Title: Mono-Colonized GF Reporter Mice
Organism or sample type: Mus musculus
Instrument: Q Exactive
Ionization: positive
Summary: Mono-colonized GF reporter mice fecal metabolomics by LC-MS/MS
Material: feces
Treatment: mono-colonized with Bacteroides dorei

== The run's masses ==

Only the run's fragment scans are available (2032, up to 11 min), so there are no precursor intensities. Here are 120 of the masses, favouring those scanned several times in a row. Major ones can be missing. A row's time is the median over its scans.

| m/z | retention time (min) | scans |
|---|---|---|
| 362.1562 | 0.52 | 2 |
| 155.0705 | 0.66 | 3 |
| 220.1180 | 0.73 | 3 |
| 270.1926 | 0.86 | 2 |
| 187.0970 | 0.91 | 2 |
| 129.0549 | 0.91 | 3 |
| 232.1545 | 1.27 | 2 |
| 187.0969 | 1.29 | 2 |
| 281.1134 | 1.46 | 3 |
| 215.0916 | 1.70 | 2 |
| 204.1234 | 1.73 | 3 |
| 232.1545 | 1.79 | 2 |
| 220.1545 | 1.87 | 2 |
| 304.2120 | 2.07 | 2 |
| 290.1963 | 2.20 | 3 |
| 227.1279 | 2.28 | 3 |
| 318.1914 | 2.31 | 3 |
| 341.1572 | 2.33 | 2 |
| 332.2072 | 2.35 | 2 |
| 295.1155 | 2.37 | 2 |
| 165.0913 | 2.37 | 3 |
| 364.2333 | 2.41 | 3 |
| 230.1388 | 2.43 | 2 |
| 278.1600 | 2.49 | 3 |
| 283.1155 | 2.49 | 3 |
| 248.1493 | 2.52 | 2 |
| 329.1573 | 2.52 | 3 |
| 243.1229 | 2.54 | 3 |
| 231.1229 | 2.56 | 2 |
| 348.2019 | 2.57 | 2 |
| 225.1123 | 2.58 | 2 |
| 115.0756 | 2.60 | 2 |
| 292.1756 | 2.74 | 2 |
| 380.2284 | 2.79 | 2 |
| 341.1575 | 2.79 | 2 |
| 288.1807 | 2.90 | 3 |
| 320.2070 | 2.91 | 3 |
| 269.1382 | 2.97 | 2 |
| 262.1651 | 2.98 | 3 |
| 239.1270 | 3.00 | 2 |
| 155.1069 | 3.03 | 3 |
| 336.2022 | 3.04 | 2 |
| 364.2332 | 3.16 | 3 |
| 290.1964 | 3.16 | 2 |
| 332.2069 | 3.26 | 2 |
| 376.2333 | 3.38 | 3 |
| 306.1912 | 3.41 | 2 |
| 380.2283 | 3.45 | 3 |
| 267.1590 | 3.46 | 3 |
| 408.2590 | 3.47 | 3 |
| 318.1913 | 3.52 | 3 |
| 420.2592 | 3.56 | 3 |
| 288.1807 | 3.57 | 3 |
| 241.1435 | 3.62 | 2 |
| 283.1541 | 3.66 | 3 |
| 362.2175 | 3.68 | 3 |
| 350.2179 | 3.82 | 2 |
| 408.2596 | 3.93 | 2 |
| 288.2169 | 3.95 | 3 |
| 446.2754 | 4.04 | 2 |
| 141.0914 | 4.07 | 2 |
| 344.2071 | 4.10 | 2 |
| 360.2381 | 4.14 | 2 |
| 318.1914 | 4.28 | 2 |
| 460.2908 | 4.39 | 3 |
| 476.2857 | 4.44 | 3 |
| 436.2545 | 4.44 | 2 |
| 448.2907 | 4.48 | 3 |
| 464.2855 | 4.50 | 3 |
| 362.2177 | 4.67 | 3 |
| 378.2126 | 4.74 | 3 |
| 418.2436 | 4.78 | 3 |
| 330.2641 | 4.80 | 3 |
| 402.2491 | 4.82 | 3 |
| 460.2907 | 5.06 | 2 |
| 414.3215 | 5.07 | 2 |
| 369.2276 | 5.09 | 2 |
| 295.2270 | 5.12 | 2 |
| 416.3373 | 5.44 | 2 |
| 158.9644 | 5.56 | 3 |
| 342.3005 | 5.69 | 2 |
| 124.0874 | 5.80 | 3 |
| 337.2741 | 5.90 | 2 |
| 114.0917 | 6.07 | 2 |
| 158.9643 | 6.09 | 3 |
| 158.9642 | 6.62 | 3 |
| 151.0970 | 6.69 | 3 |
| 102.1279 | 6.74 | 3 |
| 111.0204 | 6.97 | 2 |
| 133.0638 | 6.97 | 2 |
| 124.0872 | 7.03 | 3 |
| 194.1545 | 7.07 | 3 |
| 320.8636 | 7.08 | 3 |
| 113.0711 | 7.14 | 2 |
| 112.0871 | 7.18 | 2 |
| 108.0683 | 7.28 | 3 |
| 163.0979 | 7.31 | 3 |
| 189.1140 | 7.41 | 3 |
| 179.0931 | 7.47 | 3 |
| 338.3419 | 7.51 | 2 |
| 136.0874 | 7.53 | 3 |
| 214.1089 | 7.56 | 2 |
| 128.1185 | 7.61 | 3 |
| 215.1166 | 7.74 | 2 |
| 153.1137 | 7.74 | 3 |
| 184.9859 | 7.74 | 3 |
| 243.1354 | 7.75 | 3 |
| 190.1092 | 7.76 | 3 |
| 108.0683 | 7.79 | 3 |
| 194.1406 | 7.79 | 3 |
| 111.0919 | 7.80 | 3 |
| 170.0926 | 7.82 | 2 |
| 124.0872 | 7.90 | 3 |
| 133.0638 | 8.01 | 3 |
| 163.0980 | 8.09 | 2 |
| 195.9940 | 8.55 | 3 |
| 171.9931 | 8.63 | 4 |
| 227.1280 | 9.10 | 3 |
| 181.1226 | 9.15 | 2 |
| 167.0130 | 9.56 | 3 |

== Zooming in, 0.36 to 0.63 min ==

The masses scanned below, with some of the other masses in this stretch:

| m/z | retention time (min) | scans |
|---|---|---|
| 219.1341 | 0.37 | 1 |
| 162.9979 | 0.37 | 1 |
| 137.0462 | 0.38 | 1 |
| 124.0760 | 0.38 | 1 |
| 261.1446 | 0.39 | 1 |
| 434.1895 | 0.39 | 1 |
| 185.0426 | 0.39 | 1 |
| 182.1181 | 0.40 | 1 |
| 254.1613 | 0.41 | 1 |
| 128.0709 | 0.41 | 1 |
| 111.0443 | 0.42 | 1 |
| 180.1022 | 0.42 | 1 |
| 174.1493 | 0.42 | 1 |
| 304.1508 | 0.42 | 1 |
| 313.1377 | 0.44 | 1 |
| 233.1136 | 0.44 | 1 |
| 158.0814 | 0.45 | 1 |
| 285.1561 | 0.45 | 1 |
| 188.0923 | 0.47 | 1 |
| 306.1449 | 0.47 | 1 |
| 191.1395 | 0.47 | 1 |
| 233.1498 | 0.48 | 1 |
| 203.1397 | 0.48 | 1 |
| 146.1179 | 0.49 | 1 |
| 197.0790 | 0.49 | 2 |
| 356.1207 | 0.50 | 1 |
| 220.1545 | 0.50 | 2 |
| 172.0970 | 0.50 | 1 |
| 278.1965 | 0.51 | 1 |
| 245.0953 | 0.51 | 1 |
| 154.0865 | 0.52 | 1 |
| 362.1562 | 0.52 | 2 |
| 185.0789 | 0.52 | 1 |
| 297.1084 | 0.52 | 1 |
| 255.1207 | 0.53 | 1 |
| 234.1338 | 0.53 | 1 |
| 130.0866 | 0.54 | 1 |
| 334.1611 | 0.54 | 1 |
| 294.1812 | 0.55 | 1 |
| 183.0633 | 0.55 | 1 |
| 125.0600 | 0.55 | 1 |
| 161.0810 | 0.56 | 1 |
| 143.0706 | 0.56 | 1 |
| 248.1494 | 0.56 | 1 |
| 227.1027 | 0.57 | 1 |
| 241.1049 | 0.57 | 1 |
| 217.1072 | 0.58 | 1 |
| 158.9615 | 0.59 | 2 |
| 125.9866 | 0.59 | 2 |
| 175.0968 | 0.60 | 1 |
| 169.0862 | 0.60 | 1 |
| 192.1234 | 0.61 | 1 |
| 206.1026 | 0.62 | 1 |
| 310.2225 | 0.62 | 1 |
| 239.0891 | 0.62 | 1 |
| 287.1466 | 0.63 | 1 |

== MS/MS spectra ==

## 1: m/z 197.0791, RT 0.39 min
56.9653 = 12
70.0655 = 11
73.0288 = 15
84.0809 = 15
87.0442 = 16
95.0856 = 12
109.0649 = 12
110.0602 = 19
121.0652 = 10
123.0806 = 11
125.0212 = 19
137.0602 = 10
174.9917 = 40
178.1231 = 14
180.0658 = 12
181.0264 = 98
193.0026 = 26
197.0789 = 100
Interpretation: By mass alone: 109.0649 C7H9O+, 95.0856 C7H11+, 87.0442 C4H7O2+, 73.0288 C3H5O2+.

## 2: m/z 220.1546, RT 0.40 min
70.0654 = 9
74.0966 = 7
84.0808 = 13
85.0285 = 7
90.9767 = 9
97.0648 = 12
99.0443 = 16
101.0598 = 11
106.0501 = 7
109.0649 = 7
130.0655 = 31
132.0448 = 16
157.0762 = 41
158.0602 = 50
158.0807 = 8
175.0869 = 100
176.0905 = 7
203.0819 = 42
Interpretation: The ion is C10H22NO4+. A better scan would help confirm this. Some main peaks are unassigned, so the spectrum may be mixed.

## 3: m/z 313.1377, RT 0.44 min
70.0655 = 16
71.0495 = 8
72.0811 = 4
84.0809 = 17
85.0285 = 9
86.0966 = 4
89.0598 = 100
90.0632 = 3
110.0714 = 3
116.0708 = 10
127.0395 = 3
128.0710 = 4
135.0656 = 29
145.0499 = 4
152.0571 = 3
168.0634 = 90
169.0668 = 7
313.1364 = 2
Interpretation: By mass alone: 116.0708 C5H10NO2+, 89.0598 C4H9O2+, 85.0285 C4H5O2+, 84.0809 C5H10N+, 71.0495 C4H7O+, 70.0655 C4H8N+. Possible markers: 89.0598 (polyethylene glycol unit), 84.0809 (lysine or pipecolate immonium), 70.0655 (proline immonium).

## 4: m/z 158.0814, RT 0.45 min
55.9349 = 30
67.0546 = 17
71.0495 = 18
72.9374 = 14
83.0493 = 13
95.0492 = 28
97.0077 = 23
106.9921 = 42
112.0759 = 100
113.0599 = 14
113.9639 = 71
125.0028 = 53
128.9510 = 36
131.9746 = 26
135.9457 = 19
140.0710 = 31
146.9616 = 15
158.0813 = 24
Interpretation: Ion C7H12NO3+, likely [M+H]+ of C7H11NO3; structure open. Some main peaks are unassigned, so the spectrum may be mixed.

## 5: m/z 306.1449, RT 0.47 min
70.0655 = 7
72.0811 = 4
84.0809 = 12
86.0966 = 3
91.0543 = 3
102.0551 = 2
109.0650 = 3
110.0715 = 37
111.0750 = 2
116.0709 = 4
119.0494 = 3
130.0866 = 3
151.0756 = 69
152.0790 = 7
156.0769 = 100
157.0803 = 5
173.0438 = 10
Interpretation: Ion C15H20N3O4+, likely [M+H]+ of C15H19N3O4; structure open. (p = 0.95). Likely class: Carboxylic acids and derivatives.
Peak assignments:
- 156.0769 = C6H10N3O2+
- 151.0756 = C9H11O2+
- 116.0709 = C5H10NO2+
- 110.0715 = C5H8N3+
- 84.0809 = C5H10N+
- 70.0655 = C4H8N+
Ranked candidates for C15H19N3O4 [M+H]+:
- COc1cc(C(C)NC(Cc2cnc[nH]2)C(=O)O)ccc1O (in silico): 0.16
- something else: 0.84

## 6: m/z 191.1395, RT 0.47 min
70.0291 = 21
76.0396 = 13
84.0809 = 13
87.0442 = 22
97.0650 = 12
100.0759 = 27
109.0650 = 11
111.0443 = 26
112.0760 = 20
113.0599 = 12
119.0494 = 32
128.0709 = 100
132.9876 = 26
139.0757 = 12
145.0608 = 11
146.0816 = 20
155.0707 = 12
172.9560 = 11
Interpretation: Ion C8H19N2O3+, likely [M+NH4]+ of C8H15NO3; structure open. (p = 0.75).
Peak assignments:
- 146.0816 = C6H12NO3+ (loss of C2H7N)
- 128.0709 = C6H10NO2+
- 113.0599 = C6H9O2+
- 112.0760 = C6H10NO+
- 109.0650 = C7H9O+
- 100.0759 = C5H10NO+ (loss of C3H9NO2)
- 97.0650 = C6H9O+
- 87.0442 = C4H7O2+
- 84.0809 = C5H10N+
- 76.0396 = C2H6NO2+
- 70.0291 = C3H4NO+

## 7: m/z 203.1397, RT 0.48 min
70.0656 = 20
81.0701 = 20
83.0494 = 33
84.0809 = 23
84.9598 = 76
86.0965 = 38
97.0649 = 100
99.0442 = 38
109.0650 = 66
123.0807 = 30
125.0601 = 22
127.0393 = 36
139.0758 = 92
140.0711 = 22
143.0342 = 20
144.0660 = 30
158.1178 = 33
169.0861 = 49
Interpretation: Best ion formula, uncertain: C9H19N2O3+. (p = 0.72).
Peak assignments:
- 158.1178 = C8H16NO2+ (loss of CH3NO)
- 144.0660 = C6H10NO3+ (loss of C3H9N)
- 140.0711 = C7H10NO2+
- 139.0758 = C8H11O2+
- 125.0601 = C7H9O2+
- 109.0650 = C7H9O+
- 99.0442 = C5H7O2+
- 97.0649 = C6H9O+
- 86.0965 = C5H12N+
- 84.0809 = C5H10N+
- 83.0494 = C5H7O+
- 81.0701 = C6H9+
- 70.0656 = C4H8N+

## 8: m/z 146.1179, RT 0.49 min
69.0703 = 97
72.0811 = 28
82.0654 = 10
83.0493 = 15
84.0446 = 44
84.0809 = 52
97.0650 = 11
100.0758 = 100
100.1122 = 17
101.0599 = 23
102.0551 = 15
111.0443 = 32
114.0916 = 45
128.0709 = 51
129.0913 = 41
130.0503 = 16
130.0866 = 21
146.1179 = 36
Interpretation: The ion is C7H16NO2+. (p = 1.00).
Peak assignments:
- 146.1179 = C7H16NO2+ precursor
- 130.0866 = C6H12NO2+ (loss of CH4)
- 129.0913 = C7H13O2+ (loss of NH3)
- 114.0916 = C6H12NO+ (loss of CH4O)
- 102.0551 = C4H8NO2+ (loss of C3H8)
- 101.0599 = C5H9O2+ (loss of C2H7N)
- 100.1122 = C6H14N+ (loss of CH2O2)
- 100.0758 = C5H10NO+ (loss of C2H6O)
- 97.0650 = C6H9O+
- 84.0809 = C5H10N+ (loss of C2H6O2)
- 84.0446 = C4H6NO+
- 83.0493 = C5H7O+
- 82.0654 = C5H8N+
- 72.0811 = C4H10N+ (loss of C3H6O2)
- 69.0703 = C5H9+ (loss of C2H7NO2)

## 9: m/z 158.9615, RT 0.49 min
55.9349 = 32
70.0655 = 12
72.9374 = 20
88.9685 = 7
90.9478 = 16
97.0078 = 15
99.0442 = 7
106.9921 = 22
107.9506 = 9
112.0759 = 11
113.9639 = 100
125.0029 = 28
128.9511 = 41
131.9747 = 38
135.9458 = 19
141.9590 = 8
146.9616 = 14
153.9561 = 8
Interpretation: Likely salt cluster ion. (p = 0.80)

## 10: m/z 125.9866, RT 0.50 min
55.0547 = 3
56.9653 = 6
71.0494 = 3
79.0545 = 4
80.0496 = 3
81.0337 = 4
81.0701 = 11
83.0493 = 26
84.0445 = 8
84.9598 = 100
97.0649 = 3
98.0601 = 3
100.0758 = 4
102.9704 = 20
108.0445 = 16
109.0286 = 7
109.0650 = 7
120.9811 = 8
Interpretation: Probably not a sample metabolite as such: calcium adduct ion, CaC3H4NO2+. (p = 0.65)

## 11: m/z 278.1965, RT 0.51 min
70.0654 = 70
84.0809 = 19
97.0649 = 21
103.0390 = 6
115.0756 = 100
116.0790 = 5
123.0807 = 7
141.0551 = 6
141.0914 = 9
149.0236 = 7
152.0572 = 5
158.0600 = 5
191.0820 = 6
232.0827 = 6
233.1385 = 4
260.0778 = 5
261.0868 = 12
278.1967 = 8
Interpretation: Tentative formulas, best first: C13H28NO5+, score 0.54. Under C13H28NO5+: fragments: 233.1385 C11H21O5+, 141.0914 C8H13O2+, 141.0551 C7H9O3+, 115.0756 C6H11O2+, 103.0390 C4H7O3+, 97.0649 C6H9O+.

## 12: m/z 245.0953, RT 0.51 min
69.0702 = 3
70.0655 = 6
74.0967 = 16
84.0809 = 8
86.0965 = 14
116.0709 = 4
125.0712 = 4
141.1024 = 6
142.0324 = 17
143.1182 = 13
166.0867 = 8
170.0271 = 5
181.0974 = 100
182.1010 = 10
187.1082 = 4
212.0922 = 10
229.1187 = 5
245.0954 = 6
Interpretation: Tentatively Cyclo(L-Pro-OMet), C[S+]([O-])CCC1NC(=O)C2CCCN2C1=O or a related isomer (C10H16N2O3S, [M+H]+). (p = 0.58).
Peak assignments:
- 245.0954 = C10H17N2O3S+ precursor
- 181.0974 = C9H13N2O2+ (loss of CH4OS)
- 170.0271 = C7H8NO2S+ (loss of C3H9NO)
- 166.0867 = C9H12NO2+ (loss of CH5NOS)
- 143.1182 = C7H15N2O+
- 142.0324 = C6H8NOS+
- 141.1024 = C7H13N2O+
- 125.0712 = C6H9N2O+
- 86.0965 = C5H12N+
- 84.0809 = C5H10N+
- 74.0967 = C4H12N+
- 70.0655 = C4H8N+

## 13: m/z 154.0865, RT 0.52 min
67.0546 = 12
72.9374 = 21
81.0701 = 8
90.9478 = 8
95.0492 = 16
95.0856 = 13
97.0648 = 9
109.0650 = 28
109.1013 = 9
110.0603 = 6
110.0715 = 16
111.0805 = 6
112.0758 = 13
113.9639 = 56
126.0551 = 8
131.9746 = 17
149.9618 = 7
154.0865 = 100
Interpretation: The ion is C8H12NO2+. A better scan would help confirm this.

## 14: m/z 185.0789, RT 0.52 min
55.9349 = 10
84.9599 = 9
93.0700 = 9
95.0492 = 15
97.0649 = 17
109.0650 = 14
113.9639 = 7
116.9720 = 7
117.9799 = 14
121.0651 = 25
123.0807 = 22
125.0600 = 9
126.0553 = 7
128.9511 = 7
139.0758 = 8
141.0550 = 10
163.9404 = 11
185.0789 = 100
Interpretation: Best ion formula, uncertain: C7H14NaO4+. This spectrum alone may not be enough to confirm it.

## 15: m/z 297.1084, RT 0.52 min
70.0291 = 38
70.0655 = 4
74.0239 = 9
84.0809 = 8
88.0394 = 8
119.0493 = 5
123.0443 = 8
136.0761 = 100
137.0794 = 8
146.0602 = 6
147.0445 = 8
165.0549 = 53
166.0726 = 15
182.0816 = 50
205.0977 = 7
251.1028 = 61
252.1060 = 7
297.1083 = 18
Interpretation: Tentatively NC(CC(=O)NC(Cc1ccc(O)cc1)C(=O)O)C(=O)O (C13H16N2O6, [M+H]+). (p = 0.62).
Peak assignments:
- 297.1083 = C13H17N2O6+ precursor
- 251.1028 = C12H15N2O4+ (loss of CH2O2)
- 205.0977 = C11H13N2O2+ (loss of C2H4O4)
- 182.0816 = C9H12NO3+
- 165.0549 = C9H9O3+
- 147.0445 = C9H7O2+
- 146.0602 = C9H8NO+
- 136.0761 = C8H10NO+
- 123.0443 = C7H7O2+
- 119.0493 = C8H7O+
- 88.0394 = C3H6NO2+
- 84.0809 = C5H10N+
- 74.0239 = C2H4NO2+
- 70.0655 = C4H8N+
- 70.0291 = C3H4NO+
Ranked candidates for C13H16N2O6 [M+H]+:
- NC(CC(=O)NC(Cc1ccc(O)cc1)C(=O)O)C(=O)O: 0.62
- Aspartyltyrosine, NC(CC(=O)O)C(=O)NC(Cc1ccc(O)cc1)C(=O)O: 0.09
- something else: 0.29

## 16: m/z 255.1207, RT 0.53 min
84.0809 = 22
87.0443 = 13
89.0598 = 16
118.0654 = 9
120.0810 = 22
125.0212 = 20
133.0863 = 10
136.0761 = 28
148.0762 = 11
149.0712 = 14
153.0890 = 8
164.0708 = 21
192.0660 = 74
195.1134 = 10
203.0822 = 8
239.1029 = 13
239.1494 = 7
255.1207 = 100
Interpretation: By mass alone: 136.0761 C8H10NO+, 133.0863 C6H13O3+, 120.0810 C8H10N+, 118.0654 C8H8N+, 89.0598 C4H9O2+, 87.0443 C4H7O2+, 84.0809 C5H10N+. Possible markers: 136.0761 (tyrosine immonium), 120.0810 (phenylalanine immonium), 89.0598 (polyethylene glycol unit).

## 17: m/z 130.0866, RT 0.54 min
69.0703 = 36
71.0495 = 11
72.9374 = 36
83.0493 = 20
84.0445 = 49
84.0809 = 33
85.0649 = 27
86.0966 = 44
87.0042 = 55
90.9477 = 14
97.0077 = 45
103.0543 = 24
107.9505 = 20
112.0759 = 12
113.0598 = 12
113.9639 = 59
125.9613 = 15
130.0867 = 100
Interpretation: Best ion formula, uncertain: C6H12NO2+.

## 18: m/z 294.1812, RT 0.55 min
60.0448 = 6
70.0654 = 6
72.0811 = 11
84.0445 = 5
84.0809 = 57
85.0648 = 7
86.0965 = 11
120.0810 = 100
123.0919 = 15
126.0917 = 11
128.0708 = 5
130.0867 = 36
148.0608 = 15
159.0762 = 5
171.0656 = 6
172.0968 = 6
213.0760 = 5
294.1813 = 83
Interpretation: Best ion formula, uncertain: C15H24N3O3+. (p = 0.66). Likely class: Carboxylic acids and derivatives.
Peak assignments:
- 294.1813 = C15H24N3O3+ precursor
- 172.0968 = C8H14NO3+
- 159.0762 = C6H11N2O3+
- 130.0867 = C6H12NO2+
- 128.0708 = C6H10NO2+
- 126.0917 = C7H12NO+
- 120.0810 = C8H10N+
- 86.0965 = C5H12N+
- 85.0648 = C5H9O+
- 84.0809 = C5H10N+
- 84.0445 = C4H6NO+
- 72.0811 = C4H10N+
- 70.0654 = C4H8N+
- 60.0448 = C2H6NO+
Ranked candidates for C15H23N3O3 [M+H]+:
- phenylalanyllysine, NCCCCC(NC(=O)C(N)Cc1ccccc1)C(=O)O: 0.41
- something else: 0.59

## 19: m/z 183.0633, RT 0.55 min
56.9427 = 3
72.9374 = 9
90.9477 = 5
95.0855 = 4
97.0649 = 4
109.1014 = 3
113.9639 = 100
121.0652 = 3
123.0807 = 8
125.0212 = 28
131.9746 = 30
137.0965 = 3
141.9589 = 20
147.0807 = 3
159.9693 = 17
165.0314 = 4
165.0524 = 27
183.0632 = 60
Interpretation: The ion is C7H12NaO4+. Another ion of the same compound would help confirm this. Some main peaks are unassigned, so the spectrum may be mixed.

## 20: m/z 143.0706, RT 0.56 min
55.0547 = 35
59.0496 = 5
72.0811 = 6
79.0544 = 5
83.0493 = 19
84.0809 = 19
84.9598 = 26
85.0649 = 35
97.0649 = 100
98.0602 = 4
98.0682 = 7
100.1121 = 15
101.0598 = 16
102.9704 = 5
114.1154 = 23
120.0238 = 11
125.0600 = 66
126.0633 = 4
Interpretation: Losses from the precursor: H2O to 125.0600, C2H2O to 101.0598, CH2O2 to 97.0649, C2H4O2 to 83.0493. By mass alone: 125.0600 C7H9O2+, 101.0598 C5H9O2+, 97.0649 C6H9O+, 85.0649 C5H9O+, 83.0493 C5H7O+, 55.0547 C4H7+.

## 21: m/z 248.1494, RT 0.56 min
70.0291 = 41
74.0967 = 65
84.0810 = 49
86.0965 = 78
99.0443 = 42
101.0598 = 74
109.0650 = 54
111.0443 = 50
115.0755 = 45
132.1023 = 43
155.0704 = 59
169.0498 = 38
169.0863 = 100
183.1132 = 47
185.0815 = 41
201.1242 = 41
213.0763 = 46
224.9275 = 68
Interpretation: Best ion formula, uncertain: C11H22NO5+. A better scan would help confirm this. (p = 0.81).
Peak assignments:
- 185.0815 = C9H13O4+
- 169.0863 = C9H13O3+
- 155.0704 = C8H11O3+
- 132.1023 = C6H14NO2+
- 115.0755 = C6H11O2+
- 111.0443 = C6H7O2+
- 109.0650 = C7H9O+
- 101.0598 = C5H9O2+
- 99.0443 = C5H7O2+
- 86.0965 = C5H12N+
- 84.0810 = C5H10N+
- 74.0967 = C4H12N+
- 70.0291 = C3H4NO+

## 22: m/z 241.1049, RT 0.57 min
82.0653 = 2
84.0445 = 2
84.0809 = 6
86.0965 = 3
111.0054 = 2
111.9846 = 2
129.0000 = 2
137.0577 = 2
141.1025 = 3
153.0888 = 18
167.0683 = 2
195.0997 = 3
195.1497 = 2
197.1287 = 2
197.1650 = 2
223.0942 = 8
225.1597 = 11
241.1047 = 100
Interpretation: Losses from the precursor: H2O to 223.0942, CH2O2 to 195.0997. By mass alone: 86.0965 C5H12N+, 84.0809 C5H10N+, 84.0445 C4H6NO+, 82.0653 C5H8N+. Possible markers: 86.0965 (leucine or isoleucine immonium), 84.0809 (lysine or pipecolate immonium).

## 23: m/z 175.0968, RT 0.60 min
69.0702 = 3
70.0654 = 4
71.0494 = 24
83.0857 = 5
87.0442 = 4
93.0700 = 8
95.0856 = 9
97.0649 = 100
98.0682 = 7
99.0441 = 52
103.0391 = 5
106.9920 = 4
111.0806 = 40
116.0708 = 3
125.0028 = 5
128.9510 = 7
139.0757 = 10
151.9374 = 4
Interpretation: The ion is C8H15O4+. (p = 0.99).
Peak assignments:
- 139.0757 = C8H11O2+ (loss of 2 H2O)
- 111.0806 = C7H11O+ (loss of CH2O2 + H2O)
- 103.0391 = C4H7O3+ (loss of C4H8O)
- 99.0441 = C5H7O2+ (loss of C3H8O2)
- 97.0649 = C6H9O+ (loss of C2H6O3)
- 95.0856 = C7H11+ (loss of CH4O4)
- 93.0700 = C7H9+
- 83.0857 = C6H11+ (loss of C2H4O4)
- 71.0494 = C4H7O+

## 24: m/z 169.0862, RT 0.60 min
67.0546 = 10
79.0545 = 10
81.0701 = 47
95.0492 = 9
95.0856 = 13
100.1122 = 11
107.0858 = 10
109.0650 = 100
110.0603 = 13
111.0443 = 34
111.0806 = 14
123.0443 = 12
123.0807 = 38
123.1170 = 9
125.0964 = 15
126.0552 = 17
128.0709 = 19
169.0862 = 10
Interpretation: Ion C9H13O3+, likely [M+H]+ of C9H12O3; structure open. (p = 0.81).
Peak assignments:
- 169.0862 = C9H13O3+ precursor
- 125.0964 = C8H13O+ (loss of CO2)
- 123.0443 = C7H7O2+ (loss of C2H6O)
- 111.0806 = C7H11O+ (loss of C2H2O2)
- 111.0443 = C6H7O2+ (loss of C3H6O)
- 109.0650 = C7H9O+ (loss of C2H4O2)
- 107.0858 = C8H11+ (loss of CH2O3)
- 95.0856 = C7H11+ (loss of C2H2O3)
- 95.0492 = C6H7O+ (loss of C3H6O2)
- 81.0701 = C6H9+ (loss of C3H4O3)
- 79.0545 = C6H7+ (loss of C3H6O3)
- 67.0546 = C5H7+
Ranked candidates for C9H12O3 [M+H]+:
- 3-methyl-2-(3-oxobutyl)-2H-furan-5-one, CC(=O)CCC1OC(=O)C=C1C: 0.13
- 3,5-dimethyl-5-(2-oxopropyl)furan-2-one, CC(=O)CC1(C)C=C(C)C(=O)O1: 0.05
- CC(=O)CCC1=C(C)COC1=O (in silico): 0.04
- something else: 0.78

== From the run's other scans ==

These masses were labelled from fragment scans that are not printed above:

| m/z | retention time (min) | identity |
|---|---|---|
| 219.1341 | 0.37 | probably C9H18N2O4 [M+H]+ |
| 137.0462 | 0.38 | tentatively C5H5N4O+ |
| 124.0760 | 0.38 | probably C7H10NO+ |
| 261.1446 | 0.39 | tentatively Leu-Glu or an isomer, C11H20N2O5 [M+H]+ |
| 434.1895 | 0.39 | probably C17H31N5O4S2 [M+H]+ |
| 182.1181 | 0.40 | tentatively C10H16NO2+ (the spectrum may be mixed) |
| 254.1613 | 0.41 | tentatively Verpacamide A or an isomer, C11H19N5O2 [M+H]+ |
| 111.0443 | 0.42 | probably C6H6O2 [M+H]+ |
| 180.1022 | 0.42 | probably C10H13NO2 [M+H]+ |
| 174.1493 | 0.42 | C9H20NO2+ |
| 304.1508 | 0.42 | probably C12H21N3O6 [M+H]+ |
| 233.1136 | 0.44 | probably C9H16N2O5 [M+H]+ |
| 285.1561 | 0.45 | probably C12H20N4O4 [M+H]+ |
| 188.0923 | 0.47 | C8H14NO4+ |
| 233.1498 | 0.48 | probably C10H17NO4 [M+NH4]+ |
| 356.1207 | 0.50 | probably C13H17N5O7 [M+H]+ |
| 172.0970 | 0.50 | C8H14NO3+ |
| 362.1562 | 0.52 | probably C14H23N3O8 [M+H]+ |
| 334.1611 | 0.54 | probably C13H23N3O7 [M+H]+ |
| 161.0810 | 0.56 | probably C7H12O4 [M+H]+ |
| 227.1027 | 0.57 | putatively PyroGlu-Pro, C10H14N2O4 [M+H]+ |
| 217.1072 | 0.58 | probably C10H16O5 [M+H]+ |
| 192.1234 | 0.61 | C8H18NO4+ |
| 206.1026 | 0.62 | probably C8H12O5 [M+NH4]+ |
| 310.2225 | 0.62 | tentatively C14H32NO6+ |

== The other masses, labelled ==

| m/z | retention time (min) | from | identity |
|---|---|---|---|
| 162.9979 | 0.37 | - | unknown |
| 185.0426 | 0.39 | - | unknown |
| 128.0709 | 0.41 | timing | probably [M+NH4]+ of the molecule that gives 111.0443 (C6H6O2) |
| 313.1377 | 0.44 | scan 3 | unknown |
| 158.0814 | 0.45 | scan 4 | probably C7H11NO3 [M+H]+ (the spectrum may be mixed) |
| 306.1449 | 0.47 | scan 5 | probably C15H19N3O4 [M+H]+ |
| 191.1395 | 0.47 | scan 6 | probably C8H15NO3 [M+NH4]+ |
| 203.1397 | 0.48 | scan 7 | tentatively C9H19N2O3+ |
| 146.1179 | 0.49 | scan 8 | C7H16NO2+ |
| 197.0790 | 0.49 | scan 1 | unknown |
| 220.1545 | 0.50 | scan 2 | probably C10H22NO4+ (the spectrum may be mixed) |
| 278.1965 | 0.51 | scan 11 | unknown |
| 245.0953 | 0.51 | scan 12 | tentatively Cyclo(L-Pro-OMet) or an isomer, C10H16N2O3S [M+H]+ |
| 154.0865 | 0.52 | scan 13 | probably C8H12NO2+ |
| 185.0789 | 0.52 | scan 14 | tentatively C7H14NaO4+ |
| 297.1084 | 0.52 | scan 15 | tentatively NC(CC(=O)NC(Cc1ccc(O)cc1)C(=O)O)C(=O)O, C13H16N2O6 [M+H]+ |
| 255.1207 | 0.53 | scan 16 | unknown |
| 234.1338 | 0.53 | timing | probably [M+NH4]+ of the molecule that gives 217.1072 (C10H16O5) |
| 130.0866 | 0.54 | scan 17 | tentatively C6H12NO2+ |
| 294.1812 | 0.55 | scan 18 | tentatively C15H24N3O3+ |
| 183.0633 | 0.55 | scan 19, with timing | probably [M+Na]+ of the molecule that gives 161.0810 (C7H12O4) |
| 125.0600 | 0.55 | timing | probably [M+H-2H2O]+ of the molecule that gives 161.0810 (C7H12O4) |
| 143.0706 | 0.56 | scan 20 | unknown |
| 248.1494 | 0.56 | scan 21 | tentatively C11H22NO5+ |
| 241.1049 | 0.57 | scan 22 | unknown |
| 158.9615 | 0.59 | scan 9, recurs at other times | probably a salt cluster ion (perhaps background, or a peak's tail) |
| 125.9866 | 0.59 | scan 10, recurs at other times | probably a calcium adduct ion (perhaps background, or a peak's tail) |
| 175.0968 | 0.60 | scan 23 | C8H15O4+ |
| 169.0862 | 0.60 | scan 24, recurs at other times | probably C9H12O3 [M+H]+ (perhaps background, or a peak's tail) |
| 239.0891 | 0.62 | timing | probably [M+Na]+ of the molecule that gives 217.1072 (C10H16O5) |
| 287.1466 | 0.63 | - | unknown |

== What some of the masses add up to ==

- At 0.42 min, 2 masses probably come from one molecule, C6H6O2: 111.0443 [M+H]+ and 128.0709 [M+NH4]+.
- At 0.56 min, 3 masses probably come from one molecule, C7H12O4: 161.0810 [M+H]+, 183.0633 [M+Na]+ and 125.0600 [M+H-2H2O]+.
- At 0.58 min, 3 masses probably come from one molecule, C10H16O5: 217.1072 [M+H]+, 239.0891 [M+Na]+ and 234.1338 [M+NH4]+.